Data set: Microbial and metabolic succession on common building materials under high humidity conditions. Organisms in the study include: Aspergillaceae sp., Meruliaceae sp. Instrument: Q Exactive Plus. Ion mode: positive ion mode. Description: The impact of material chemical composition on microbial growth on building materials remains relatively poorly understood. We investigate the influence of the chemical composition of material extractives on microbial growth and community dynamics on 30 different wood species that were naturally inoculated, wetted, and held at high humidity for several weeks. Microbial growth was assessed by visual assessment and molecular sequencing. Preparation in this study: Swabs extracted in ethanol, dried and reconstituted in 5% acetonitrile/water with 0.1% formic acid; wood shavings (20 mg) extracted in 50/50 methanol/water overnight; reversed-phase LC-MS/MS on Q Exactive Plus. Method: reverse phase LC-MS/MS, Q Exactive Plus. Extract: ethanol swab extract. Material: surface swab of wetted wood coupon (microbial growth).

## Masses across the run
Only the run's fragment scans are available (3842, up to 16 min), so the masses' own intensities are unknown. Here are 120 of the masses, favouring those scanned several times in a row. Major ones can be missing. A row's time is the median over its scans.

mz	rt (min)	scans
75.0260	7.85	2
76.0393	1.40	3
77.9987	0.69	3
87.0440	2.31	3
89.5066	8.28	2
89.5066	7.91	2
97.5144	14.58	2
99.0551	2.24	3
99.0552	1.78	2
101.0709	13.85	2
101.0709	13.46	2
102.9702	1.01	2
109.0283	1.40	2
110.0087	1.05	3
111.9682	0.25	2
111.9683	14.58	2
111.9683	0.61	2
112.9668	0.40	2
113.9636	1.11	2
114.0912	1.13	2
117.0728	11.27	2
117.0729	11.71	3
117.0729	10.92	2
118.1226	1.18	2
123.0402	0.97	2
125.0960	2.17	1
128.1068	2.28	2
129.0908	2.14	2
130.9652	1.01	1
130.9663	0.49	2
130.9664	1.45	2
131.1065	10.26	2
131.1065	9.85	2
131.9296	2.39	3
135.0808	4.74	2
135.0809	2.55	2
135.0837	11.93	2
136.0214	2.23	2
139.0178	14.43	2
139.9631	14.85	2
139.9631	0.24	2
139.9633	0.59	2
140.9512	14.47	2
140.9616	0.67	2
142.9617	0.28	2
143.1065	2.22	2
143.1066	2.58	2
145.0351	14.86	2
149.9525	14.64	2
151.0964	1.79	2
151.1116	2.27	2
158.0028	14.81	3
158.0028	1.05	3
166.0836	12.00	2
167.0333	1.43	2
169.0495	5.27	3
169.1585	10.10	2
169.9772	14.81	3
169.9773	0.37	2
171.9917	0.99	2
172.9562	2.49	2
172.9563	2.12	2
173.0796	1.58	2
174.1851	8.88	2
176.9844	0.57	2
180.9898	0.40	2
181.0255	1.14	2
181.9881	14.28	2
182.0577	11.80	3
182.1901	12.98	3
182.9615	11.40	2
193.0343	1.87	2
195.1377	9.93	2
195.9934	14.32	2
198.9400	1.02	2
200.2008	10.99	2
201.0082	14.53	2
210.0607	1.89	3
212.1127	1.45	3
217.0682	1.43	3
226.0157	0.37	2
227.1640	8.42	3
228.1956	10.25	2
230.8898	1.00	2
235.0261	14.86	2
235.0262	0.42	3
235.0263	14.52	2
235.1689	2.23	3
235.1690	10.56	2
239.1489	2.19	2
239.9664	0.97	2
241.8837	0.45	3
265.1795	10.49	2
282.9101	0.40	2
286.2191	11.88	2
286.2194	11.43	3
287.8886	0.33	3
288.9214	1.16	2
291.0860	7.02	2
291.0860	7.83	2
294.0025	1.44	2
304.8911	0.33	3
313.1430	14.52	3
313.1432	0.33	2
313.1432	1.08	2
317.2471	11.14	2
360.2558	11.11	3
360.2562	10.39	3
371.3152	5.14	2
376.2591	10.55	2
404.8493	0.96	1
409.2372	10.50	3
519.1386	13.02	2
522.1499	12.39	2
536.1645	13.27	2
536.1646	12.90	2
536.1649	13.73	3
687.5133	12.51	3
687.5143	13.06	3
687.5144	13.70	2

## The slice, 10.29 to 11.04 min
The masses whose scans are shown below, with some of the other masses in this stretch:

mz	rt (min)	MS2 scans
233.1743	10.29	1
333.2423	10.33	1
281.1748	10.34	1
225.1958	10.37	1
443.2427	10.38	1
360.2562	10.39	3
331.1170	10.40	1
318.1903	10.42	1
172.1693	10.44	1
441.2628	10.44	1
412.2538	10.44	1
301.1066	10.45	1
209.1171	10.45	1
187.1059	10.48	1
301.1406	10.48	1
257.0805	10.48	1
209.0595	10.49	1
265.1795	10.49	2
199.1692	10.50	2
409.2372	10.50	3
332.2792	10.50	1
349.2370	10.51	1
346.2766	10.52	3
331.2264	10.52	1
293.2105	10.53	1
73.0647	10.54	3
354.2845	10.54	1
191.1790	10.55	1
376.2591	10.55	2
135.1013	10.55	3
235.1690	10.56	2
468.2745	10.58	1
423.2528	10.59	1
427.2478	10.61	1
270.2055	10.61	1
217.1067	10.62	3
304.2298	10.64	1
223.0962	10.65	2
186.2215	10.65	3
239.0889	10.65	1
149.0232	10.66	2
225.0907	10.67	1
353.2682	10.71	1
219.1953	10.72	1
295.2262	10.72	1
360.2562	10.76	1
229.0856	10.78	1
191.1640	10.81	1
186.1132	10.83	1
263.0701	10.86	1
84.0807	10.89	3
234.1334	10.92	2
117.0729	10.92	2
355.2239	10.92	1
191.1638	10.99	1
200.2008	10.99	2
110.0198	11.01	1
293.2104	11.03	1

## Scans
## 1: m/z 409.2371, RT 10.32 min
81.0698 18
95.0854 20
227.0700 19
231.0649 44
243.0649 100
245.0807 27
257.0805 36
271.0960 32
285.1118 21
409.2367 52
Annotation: Composition C26H33O4+; not identified further. Confidence 0.99.
Fragment ions: 81.0698 C6H9+; 95.0854 C7H11+; 227.0700 C14H11O3+; 231.0649 C13H11O4+; 243.0649 C14H11O4+; 245.0807 C14H13O4+; 257.0805 C15H13O4+; 271.0960 C16H15O4+; 285.1118 C17H17O4+; 409.2367 C26H33O4+ precursor

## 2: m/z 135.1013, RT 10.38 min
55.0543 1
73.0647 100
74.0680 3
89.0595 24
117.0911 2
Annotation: Composition C6H15O3+; not identified further. Confidence 1.00. Class: Organooxygen compounds.
Fragment ions: 73.0647 C4H9O+ (loss of C2H6O2); 89.0595 C4H9O2+ (loss of C2H6O)

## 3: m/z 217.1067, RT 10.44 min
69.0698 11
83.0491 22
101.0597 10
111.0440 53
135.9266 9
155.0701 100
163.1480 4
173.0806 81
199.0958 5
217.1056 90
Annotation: Composition C10H17O5+; not identified further. Confidence 0.99.
Fragment ions: 69.0698 C5H9+; 83.0491 C5H7O+; 101.0597 C5H9O2+; 111.0440 C6H7O2+; 155.0701 C8H11O3+ (loss of C2H6O2); 173.0806 C8H13O4+ (loss of C2H4O); 199.0958 C10H15O4+ (loss of H2O); 217.1056 C10H17O5+ precursor

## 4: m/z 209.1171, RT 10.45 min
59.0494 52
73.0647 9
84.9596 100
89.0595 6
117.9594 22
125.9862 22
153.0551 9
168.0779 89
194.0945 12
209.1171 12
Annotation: Ion C12H17O3+, likely [M+H]+ of C12H16O3; structure open. Confidence 0.98.
Fragment ions: 59.0494 C3H7O+; 73.0647 C4H9O+; 153.0551 C8H9O3+ (loss of C4H8); 168.0779 C9H12O3+•; 194.0945 C11H14O3+•; 209.1171 C12H17O3+ precursor
Chance of each structure for C12H16O3 [M+H]+: Elemicin, C=CCc1cc(OC)c(OC)c(OC)c1: 0.50; gamma-Asarone, C=CCc1cc(OC)c(OC)cc1OC: 0.22; other: 0.28

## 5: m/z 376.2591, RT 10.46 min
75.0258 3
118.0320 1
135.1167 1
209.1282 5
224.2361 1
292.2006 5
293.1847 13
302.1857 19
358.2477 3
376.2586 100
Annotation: Likely CC(C)(C)C(=O)Nc1cc(NC(=O)C(C)(C)C)cc(NC(=O)C(C)(C)C)c1 (C21H33N3O3, [M+H]+). Confidence 0.73.
Fragment ions: 135.1167 C10H15+; 209.1282 C11H17N2O2+; 224.2361 C15H30N+; 292.2006 C16H26N3O2+ from *Nc1cc(NC(=O)C(C)(C)C)cc(NC(=O)C(C)(C)C)c1; 293.1847 C16H25N2O3+ (loss of C5H9N); 302.1857 C17H24N3O2+ (loss of C4H10O); 358.2477 C21H32N3O2+ (loss of H2O); 376.2586 C21H34N3O3+ precursor
Chance of each structure for C21H33N3O3 [M+H]+: CC(C)(C)C(=O)Nc1cc(NC(=O)C(C)(C)C)cc(NC(=O)C(C)(C)C)c1: 0.73; other: 0.27

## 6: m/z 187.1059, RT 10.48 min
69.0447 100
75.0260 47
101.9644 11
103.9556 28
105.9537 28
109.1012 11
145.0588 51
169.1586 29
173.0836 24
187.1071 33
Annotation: Mass differences fit C3H6 to 145.0588. Low-mass fragments fit 69.0447 C3H5N2+. No formula scored well. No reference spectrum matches.

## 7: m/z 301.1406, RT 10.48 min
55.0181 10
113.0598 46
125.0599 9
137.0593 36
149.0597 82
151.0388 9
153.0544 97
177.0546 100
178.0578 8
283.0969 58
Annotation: Best ion formula, uncertain: C16H22NaO4+. A better scan would help confirm this. Confidence 0.73.
Fragment ions: 55.0181 C3H3O+; 113.0598 C6H9O2+; 125.0599 C7H9O2+; 137.0593 C8H9O2+; 149.0597 C9H9O2+; 151.0388 C8H7O3+; 153.0544 C8H9O3+; 177.0546 C10H9O3+

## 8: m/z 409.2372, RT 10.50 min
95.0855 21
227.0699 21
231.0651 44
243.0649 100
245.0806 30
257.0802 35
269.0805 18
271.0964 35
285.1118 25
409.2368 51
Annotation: Composition C26H33O4+; not identified further. Confidence 0.99.
Fragment ions: 95.0855 C7H11+; 227.0699 C14H11O3+; 231.0651 C13H11O4+; 243.0649 C14H11O4+; 245.0806 C14H13O4+; 257.0802 C15H13O4+; 269.0805 C16H13O4+; 271.0964 C16H15O4+; 285.1118 C17H17O4+; 409.2368 C26H33O4+ precursor

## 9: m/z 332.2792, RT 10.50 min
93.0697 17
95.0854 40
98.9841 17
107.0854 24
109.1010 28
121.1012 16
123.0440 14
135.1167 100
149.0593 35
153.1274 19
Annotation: Ion C18H38NO4+, likely [M+NH4]+ of C18H34O4; structure open. Confidence 0.85.
Fragment ions: 93.0697 C7H9+; 95.0854 C7H11+; 107.0854 C8H11+; 109.1010 C8H13+; 121.1012 C9H13+; 123.0440 C7H7O2+; 135.1167 C10H15+; 153.1274 C10H17O+
Chance of each structure for C18H34O4 [M+NH4]+: CC(C)CC(C)(C#CC(C)(CC(C)C)OCCO)OCCO: 0.29; other: 0.71

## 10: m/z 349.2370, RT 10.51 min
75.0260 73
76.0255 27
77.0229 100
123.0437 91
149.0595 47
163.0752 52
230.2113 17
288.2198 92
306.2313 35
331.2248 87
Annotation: Best ion formula, uncertain: C21H33O4+. Confidence 0.64.
Fragment ions: 77.0229 C2H5O3+; 123.0437 C7H7O2+; 149.0595 C9H9O2+; 163.0752 C10H11O2+; 331.2248 C21H31O3+ (loss of H2O)

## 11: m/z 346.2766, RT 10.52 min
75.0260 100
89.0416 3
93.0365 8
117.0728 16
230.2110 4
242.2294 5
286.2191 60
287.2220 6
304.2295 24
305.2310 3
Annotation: Mass differences fit C3H6 to 304.2295. Formula candidates: C19H40NO2S+ 0.85. Top candidate: [M+H]+ of C19H39NO2S. Assuming C19H40NO2S+: peaks explained: 304.2295 C16H34NO2S+, 286.2191 C16H32NOS+, 230.2110 C13H28NO2+, 117.0728 C6H13S+, 93.0365 C3H9OS+, 75.0260 C3H7S+. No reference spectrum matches.

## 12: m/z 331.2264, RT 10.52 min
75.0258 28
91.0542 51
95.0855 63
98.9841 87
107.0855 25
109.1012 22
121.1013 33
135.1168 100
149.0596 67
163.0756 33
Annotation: Ion C21H31O3+, likely [M+H]+ of C21H30O3; structure open. Confidence 0.83.
Fragment ions: 91.0542 C7H7+; 95.0855 C7H11+; 107.0855 C8H11+; 109.1012 C8H13+; 121.1013 C9H13+; 135.1168 C10H15+; 149.0596 C9H9O2+; 163.0756 C10H11O2+

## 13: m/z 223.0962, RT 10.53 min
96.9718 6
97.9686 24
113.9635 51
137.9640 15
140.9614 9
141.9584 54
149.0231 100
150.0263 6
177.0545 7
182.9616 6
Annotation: Tentatively Diethyl phthalate, CCOC(=O)c1ccccc1C(=O)OCC (C12H14O4, [M+H]+). Some main peaks are unassigned, so the spectrum may be mixed.

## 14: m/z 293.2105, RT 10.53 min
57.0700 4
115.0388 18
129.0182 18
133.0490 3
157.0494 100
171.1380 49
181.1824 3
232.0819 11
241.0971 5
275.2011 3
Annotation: Composition C18H29O3+; not identified further. A better scan would help confirm this. Some main peaks are unassigned, so the spectrum may be mixed.

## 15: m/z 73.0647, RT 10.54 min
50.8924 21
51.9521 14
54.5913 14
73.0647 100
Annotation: Composition C4H9O+; not identified further. A better scan would help confirm this.

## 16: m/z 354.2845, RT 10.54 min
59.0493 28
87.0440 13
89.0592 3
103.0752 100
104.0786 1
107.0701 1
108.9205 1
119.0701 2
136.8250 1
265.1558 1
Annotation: Ion C17H40NO6+, likely [M+NH4]+ of C17H36O6; structure open. Confidence 0.94.
Fragment ions: 59.0493 C3H7O+; 87.0440 C4H7O2+; 103.0752 C5H11O2+
Chance of each structure for C17H36O6 [M+NH4]+: CCCCOCCOCCOCOCCOCCOCCCC: 0.42; other: 0.58

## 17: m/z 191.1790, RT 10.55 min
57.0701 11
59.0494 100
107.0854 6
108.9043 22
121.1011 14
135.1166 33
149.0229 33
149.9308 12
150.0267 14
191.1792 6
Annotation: Best ion formula, uncertain: C14H23+. A better scan would help confirm this. Some main peaks are unassigned, so the spectrum may be mixed.

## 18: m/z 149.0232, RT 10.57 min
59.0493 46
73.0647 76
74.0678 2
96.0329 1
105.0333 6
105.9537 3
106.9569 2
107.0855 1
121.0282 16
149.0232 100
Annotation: Composition C8H5O3+; not identified further. May be an in-source fragment.

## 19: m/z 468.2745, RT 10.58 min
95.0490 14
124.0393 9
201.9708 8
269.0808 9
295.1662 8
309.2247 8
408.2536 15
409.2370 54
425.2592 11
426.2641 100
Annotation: Composition C28H38NO5+; not identified further. Another ion of the same compound would help confirm this. Confidence 0.97.
Fragment ions: 95.0490 C6H7O+; 124.0393 C6H6NO2+; 269.0808 C16H13O4+; 408.2536 C26H34NO3+ (loss of C2H4O2); 409.2370 C26H33O4+ (loss of C2H5NO); 426.2641 C26H36NO4+ (loss of C2H2O)

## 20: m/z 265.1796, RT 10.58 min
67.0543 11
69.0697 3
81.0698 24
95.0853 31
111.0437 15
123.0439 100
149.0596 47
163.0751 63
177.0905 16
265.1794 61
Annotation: Composition C16H25O3+; not identified further. Confidence 0.99.
Fragment ions: 67.0543 C5H7+; 81.0698 C6H9+; 95.0853 C7H11+; 111.0437 C6H7O2+; 123.0439 C7H7O2+; 149.0596 C9H9O2+; 163.0751 C10H11O2+; 177.0905 C11H13O2+ (loss of C5H12O); 265.1794 C16H25O3+ precursor

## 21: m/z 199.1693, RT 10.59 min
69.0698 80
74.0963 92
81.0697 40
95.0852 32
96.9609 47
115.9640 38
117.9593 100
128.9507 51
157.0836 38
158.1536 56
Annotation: Ion C12H23O2+, likely [M+H]+ of C12H22O2; structure open. Some main peaks are unassigned, so the spectrum may be mixed.

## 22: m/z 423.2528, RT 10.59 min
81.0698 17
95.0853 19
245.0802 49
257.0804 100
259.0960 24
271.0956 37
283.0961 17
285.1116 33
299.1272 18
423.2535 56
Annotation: Ion C27H35O4+, likely [M+H]+ of C27H34O4; structure open. Confidence 0.99.
Fragment ions: 81.0698 C6H9+; 95.0853 C7H11+; 245.0802 C14H13O4+; 257.0804 C15H13O4+; 259.0960 C15H15O4+; 271.0956 C16H15O4+; 283.0961 C17H15O4+; 285.1116 C17H17O4+; 299.1272 C18H19O4+; 423.2535 C27H35O4+ precursor

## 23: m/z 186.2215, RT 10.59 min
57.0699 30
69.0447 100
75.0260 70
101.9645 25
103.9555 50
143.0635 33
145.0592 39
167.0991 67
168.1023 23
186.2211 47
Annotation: Composition C12H28N+; not identified further. A better scan would help confirm this. Some main peaks are unassigned, so the spectrum may be mixed.

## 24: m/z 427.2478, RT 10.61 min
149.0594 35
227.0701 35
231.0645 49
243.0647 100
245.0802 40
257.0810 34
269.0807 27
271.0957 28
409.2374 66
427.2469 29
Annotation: Composition C26H35O5+; not identified further. Confidence 1.00.
Fragment ions: 149.0594 C9H9O2+; 227.0701 C14H11O3+; 231.0645 C13H11O4+; 243.0647 C14H11O4+; 245.0802 C14H13O4+; 257.0810 C15H13O4+; 269.0807 C16H13O4+; 271.0957 C16H15O4+; 409.2374 C26H33O4+ (loss of H2O); 427.2469 C26H35O5+ precursor

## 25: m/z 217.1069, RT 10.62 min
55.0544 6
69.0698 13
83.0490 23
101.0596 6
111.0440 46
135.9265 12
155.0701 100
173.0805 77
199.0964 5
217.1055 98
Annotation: Composition C10H17O5+; not identified further. Confidence 0.99.
Fragment ions: 55.0544 C4H7+; 69.0698 C5H9+; 83.0490 C5H7O+; 101.0596 C5H9O2+; 111.0440 C6H7O2+; 155.0701 C8H11O3+ (loss of C2H6O2); 173.0805 C8H13O4+ (loss of C2H4O); 199.0964 C10H15O4+ (loss of H2O); 217.1055 C10H17O5+ precursor

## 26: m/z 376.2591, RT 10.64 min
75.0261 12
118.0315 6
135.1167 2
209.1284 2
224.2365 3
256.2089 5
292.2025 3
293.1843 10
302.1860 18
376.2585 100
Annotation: Tentatively CC(C)(C)C(=O)Nc1cc(NC(=O)C(C)(C)C)cc(NC(=O)C(C)(C)C)c1 (C21H33N3O3, [M+H]+). A better scan would help confirm this. Confidence 0.61.
Fragment ions: 135.1167 C10H15+; 209.1284 C11H17N2O2+; 224.2365 C15H30N+; 292.2025 C16H26N3O2+ (loss of C5H8O); 293.1843 C16H25N2O3+ (loss of C5H9N); 302.1860 C17H24N3O2+ (loss of C4H10O); 376.2585 C21H34N3O3+ precursor
Chance of each structure for C21H33N3O3 [M+H]+: CC(C)(C)C(=O)Nc1cc(NC(=O)C(C)(C)C)cc(NC(=O)C(C)(C)C)c1: 0.61; other: 0.39

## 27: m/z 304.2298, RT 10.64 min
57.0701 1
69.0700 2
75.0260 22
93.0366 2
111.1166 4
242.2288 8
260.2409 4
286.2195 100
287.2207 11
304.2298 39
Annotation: Mass differences fit H2O to 286.2195. Formula candidates: C16H34NO2S+ 0.37. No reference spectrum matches.

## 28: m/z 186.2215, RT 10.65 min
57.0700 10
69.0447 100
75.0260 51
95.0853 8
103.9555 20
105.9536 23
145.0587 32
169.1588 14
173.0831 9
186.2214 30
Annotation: Best ion formula, uncertain: C12H28N+. Some main peaks are unassigned, so the spectrum may be mixed.

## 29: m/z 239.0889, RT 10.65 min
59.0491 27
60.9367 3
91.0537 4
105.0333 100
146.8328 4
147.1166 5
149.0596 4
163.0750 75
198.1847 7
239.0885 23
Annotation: Tentatively Lactone G (AA-DEG), O=C1CCCCC(=O)OCCOCCO1 (C10H16O5, [M+Na]+). Another ion of the same compound would help confirm this. Confidence 0.58.
Fragment ions: 59.0491 C3H7O+; 91.0537 C7H7+; 105.0333 C7H5O+; 149.0596 C9H9O2+; 163.0750 C10H11O2+; 239.0885 C10H16NaO5+ precursor

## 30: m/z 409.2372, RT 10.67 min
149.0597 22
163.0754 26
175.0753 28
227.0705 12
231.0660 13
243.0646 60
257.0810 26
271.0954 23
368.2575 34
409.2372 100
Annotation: Ion C26H33O4+, likely [M+H]+ of C26H32O4; structure open. Confidence 0.95.
Fragment ions: 149.0597 C9H9O2+; 163.0754 C10H11O2+; 175.0753 C11H11O2+; 227.0705 C14H11O3+; 231.0660 C13H11O4+; 243.0646 C14H11O4+; 257.0810 C15H13O4+; 271.0954 C16H15O4+; 409.2372 C26H33O4+ precursor
Chance of each structure for C26H32O4 [M+H]+: Oc1cc(O)c2c(c1)CCCC=CCCCCCCC=CCc1cc(O)c-2c(O)c1 (in silico): 0.11; other: 0.89

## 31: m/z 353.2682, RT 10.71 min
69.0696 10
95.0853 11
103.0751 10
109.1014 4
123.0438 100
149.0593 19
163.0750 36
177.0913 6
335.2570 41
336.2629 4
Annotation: Ion C21H37O4+, likely [M+H]+ of C21H36O4; structure open. Confidence 0.98. Class: Fatty Acyls.
Fragment ions: 69.0696 C5H9+; 95.0853 C7H11+; 103.0751 C5H11O2+; 109.1014 C8H13+; 123.0438 C7H7O2+; 149.0593 C9H9O2+; 163.0750 C10H11O2+; 177.0913 C11H13O2+; 335.2570 C21H35O3+ (loss of H2O)

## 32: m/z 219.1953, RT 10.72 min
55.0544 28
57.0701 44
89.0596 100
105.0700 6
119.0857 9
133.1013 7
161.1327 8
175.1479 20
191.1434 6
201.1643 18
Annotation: Ion C12H27O3+, likely [M+H]+ of C12H26O3; structure open. Confidence 0.98. Class: Organooxygen compounds.
Fragment ions: 55.0544 C4H7+; 57.0701 C4H9+

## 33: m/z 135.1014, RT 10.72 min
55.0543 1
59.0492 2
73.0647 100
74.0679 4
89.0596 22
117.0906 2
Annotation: Composition C6H15O3+; not identified further. Confidence 1.00. Class: Organooxygen compounds.
Fragment ions: 73.0647 C4H9O+ (loss of C2H6O2); 89.0596 C4H9O2+ (loss of C2H6O)

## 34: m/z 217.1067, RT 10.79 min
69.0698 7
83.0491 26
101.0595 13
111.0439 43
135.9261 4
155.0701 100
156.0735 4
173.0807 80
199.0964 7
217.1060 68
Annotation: Composition C10H17O5+; not identified further. Confidence 0.99.
Fragment ions: 69.0698 C5H9+; 83.0491 C5H7O+; 101.0595 C5H9O2+; 111.0439 C6H7O2+; 155.0701 C8H11O3+ (loss of C2H6O2); 173.0807 C8H13O4+ (loss of C2H4O); 199.0964 C10H15O4+ (loss of H2O); 217.1060 C10H17O5+ precursor

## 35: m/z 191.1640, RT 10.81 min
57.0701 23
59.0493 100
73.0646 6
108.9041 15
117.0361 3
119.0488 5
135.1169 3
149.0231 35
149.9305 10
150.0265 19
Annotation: Ion C10H23O3+, likely [M+H]+ of C10H22O3; structure open. Confidence 0.97.
Fragment ions: 57.0701 C4H9+; 59.0493 C3H7O+; 73.0646 C4H9O+
Chance of each structure for C10H22O3 [M+H]+: 1-(1-butoxypropan-2-yloxy)propan-2-ol, CCCCOCC(C)OCC(C)O: 0.17; 3-(3-butoxypropoxy)propan-1-ol, CCCCOCCCOCCCO (in silico): 0.03; other: 0.80

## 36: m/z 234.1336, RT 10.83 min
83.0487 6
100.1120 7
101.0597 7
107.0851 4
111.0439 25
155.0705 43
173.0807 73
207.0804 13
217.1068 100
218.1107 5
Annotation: Composition C10H20NO5+; not identified further. Confidence 1.00.
Fragment ions: 83.0487 C5H7O+; 101.0597 C5H9O2+; 111.0439 C6H7O2+; 155.0705 C8H11O3+; 173.0807 C8H13O4+ (loss of C2H7NO); 217.1068 C10H17O5+ (loss of NH3)

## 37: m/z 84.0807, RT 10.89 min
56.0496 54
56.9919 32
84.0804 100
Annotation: Composition C5H10N+; not identified further. Confidence 1.00.
Fragment ions: 56.0496 C3H6N+ (loss of C2H4); 84.0804 C5H10N+ precursor
Chance of each structure for C5H9N [M+H]+: Pentanenitrile, CCCCC#N: 0.13; 2-Methylbutyronitrile, CCC(C)C#N: 0.04; other: 0.83

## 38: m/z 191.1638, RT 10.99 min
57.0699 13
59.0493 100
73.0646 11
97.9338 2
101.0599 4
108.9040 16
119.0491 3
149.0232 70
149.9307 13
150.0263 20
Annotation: Ion C10H23O3+, likely [M+H]+ of C10H22O3; structure open. Confidence 0.96. Class: Organooxygen compounds.
Fragment ions: 57.0699 C4H9+; 59.0493 C3H7O+; 73.0646 C4H9O+
Chance of each structure for C10H22O3 [M+H]+: 1-(1-butoxypropan-2-yloxy)propan-2-ol, CCCCOCC(C)OCC(C)O: 0.17; 3-(3-butoxypropoxy)propan-1-ol, CCCCOCCCOCCCO (in silico): 0.03; other: 0.80

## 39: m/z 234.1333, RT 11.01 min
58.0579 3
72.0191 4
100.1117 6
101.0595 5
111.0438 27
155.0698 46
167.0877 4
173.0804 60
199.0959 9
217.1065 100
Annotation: Composition C10H20NO5+; not identified further. Confidence 1.00.
Fragment ions: 101.0595 C5H9O2+; 111.0438 C6H7O2+; 155.0698 C8H11O3+; 173.0804 C8H13O4+ (loss of C2H7NO); 199.0959 C10H15O4+ (loss of H2O + NH3); 217.1065 C10H17O5+ (loss of NH3)

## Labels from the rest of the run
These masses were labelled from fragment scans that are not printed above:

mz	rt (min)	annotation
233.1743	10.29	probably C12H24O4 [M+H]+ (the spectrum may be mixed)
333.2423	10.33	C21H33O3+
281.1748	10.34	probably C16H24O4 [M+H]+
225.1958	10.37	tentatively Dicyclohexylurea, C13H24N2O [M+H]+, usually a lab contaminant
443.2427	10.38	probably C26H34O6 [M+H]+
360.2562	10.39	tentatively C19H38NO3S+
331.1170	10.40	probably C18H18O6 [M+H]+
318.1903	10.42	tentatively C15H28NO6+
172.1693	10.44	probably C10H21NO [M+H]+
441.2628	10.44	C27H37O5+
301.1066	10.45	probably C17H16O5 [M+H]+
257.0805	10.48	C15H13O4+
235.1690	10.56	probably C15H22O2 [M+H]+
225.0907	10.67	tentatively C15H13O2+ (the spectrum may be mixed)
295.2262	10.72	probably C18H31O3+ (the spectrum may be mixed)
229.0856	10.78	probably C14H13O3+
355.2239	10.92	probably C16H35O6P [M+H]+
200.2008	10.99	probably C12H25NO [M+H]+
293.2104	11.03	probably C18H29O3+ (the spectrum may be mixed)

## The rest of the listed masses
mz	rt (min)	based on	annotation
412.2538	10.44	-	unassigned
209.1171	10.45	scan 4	probably C12H16O3 [M+H]+
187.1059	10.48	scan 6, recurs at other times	unassigned (perhaps background, or a peak's tail)
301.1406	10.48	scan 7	tentatively C16H22NaO4+
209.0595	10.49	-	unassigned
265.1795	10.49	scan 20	C16H25O3+
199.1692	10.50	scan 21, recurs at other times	probably C12H22O2 [M+H]+ (the spectrum may be mixed) (perhaps background, or a peak's tail)
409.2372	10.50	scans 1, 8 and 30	probably C26H32O4 [M+H]+
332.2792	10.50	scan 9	probably C18H34O4 [M+NH4]+
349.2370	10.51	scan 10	tentatively C21H33O4+
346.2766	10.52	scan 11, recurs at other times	unassigned (perhaps background, or a peak's tail)
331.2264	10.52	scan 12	probably C21H30O3 [M+H]+
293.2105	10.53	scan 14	probably C18H29O3+ (the spectrum may be mixed)
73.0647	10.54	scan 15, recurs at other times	probably C4H9O+ (perhaps background, or a peak's tail)
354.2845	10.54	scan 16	probably C17H36O6 [M+NH4]+
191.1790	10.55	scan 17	tentatively C14H23+ (the spectrum may be mixed)
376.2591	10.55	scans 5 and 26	likely CC(C)(C)C(=O)Nc1cc(NC(=O)C(C)(C)C)cc(NC(=O)C(C)(C)C)c1, C21H33N3O3 [M+H]+, usually a lab contaminant
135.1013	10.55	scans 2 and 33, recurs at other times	C6H15O3+ (perhaps background, or a peak's tail)
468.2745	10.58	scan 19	probably C28H38NO5+
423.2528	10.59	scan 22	probably C27H34O4 [M+H]+
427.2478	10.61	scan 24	C26H35O5+
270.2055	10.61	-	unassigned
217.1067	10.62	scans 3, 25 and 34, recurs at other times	C10H17O5+ (perhaps background, or a peak's tail)
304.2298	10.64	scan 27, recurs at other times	unassigned (perhaps background, or a peak's tail)
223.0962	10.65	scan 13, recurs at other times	tentatively Diethyl phthalate, C12H14O4 [M+H]+ (the spectrum may be mixed), usually a lab contaminant (perhaps background, or a peak's tail)
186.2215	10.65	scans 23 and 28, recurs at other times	probably C12H28N+ (the spectrum may be mixed) (perhaps background, or a peak's tail)
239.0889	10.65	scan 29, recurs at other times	tentatively Lactone G (AA-DEG), C10H16O5 [M+Na]+, usually a lab contaminant (perhaps background, or a peak's tail)
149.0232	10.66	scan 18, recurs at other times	probably C8H5O3+ (perhaps background, or a peak's tail)
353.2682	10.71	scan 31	probably C21H36O4 [M+H]+
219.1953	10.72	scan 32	probably C12H26O3 [M+H]+
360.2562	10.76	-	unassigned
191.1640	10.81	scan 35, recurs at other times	probably C10H22O3 [M+H]+ (perhaps background, or a peak's tail)
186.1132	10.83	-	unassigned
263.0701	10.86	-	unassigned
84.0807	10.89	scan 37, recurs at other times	C5H10N+ (perhaps background, or a peak's tail)
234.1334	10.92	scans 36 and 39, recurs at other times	C10H20NO5+ (perhaps background, or a peak's tail)
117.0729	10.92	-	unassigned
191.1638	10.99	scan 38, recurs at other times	probably C10H22O3 [M+H]+ (perhaps background, or a peak's tail)
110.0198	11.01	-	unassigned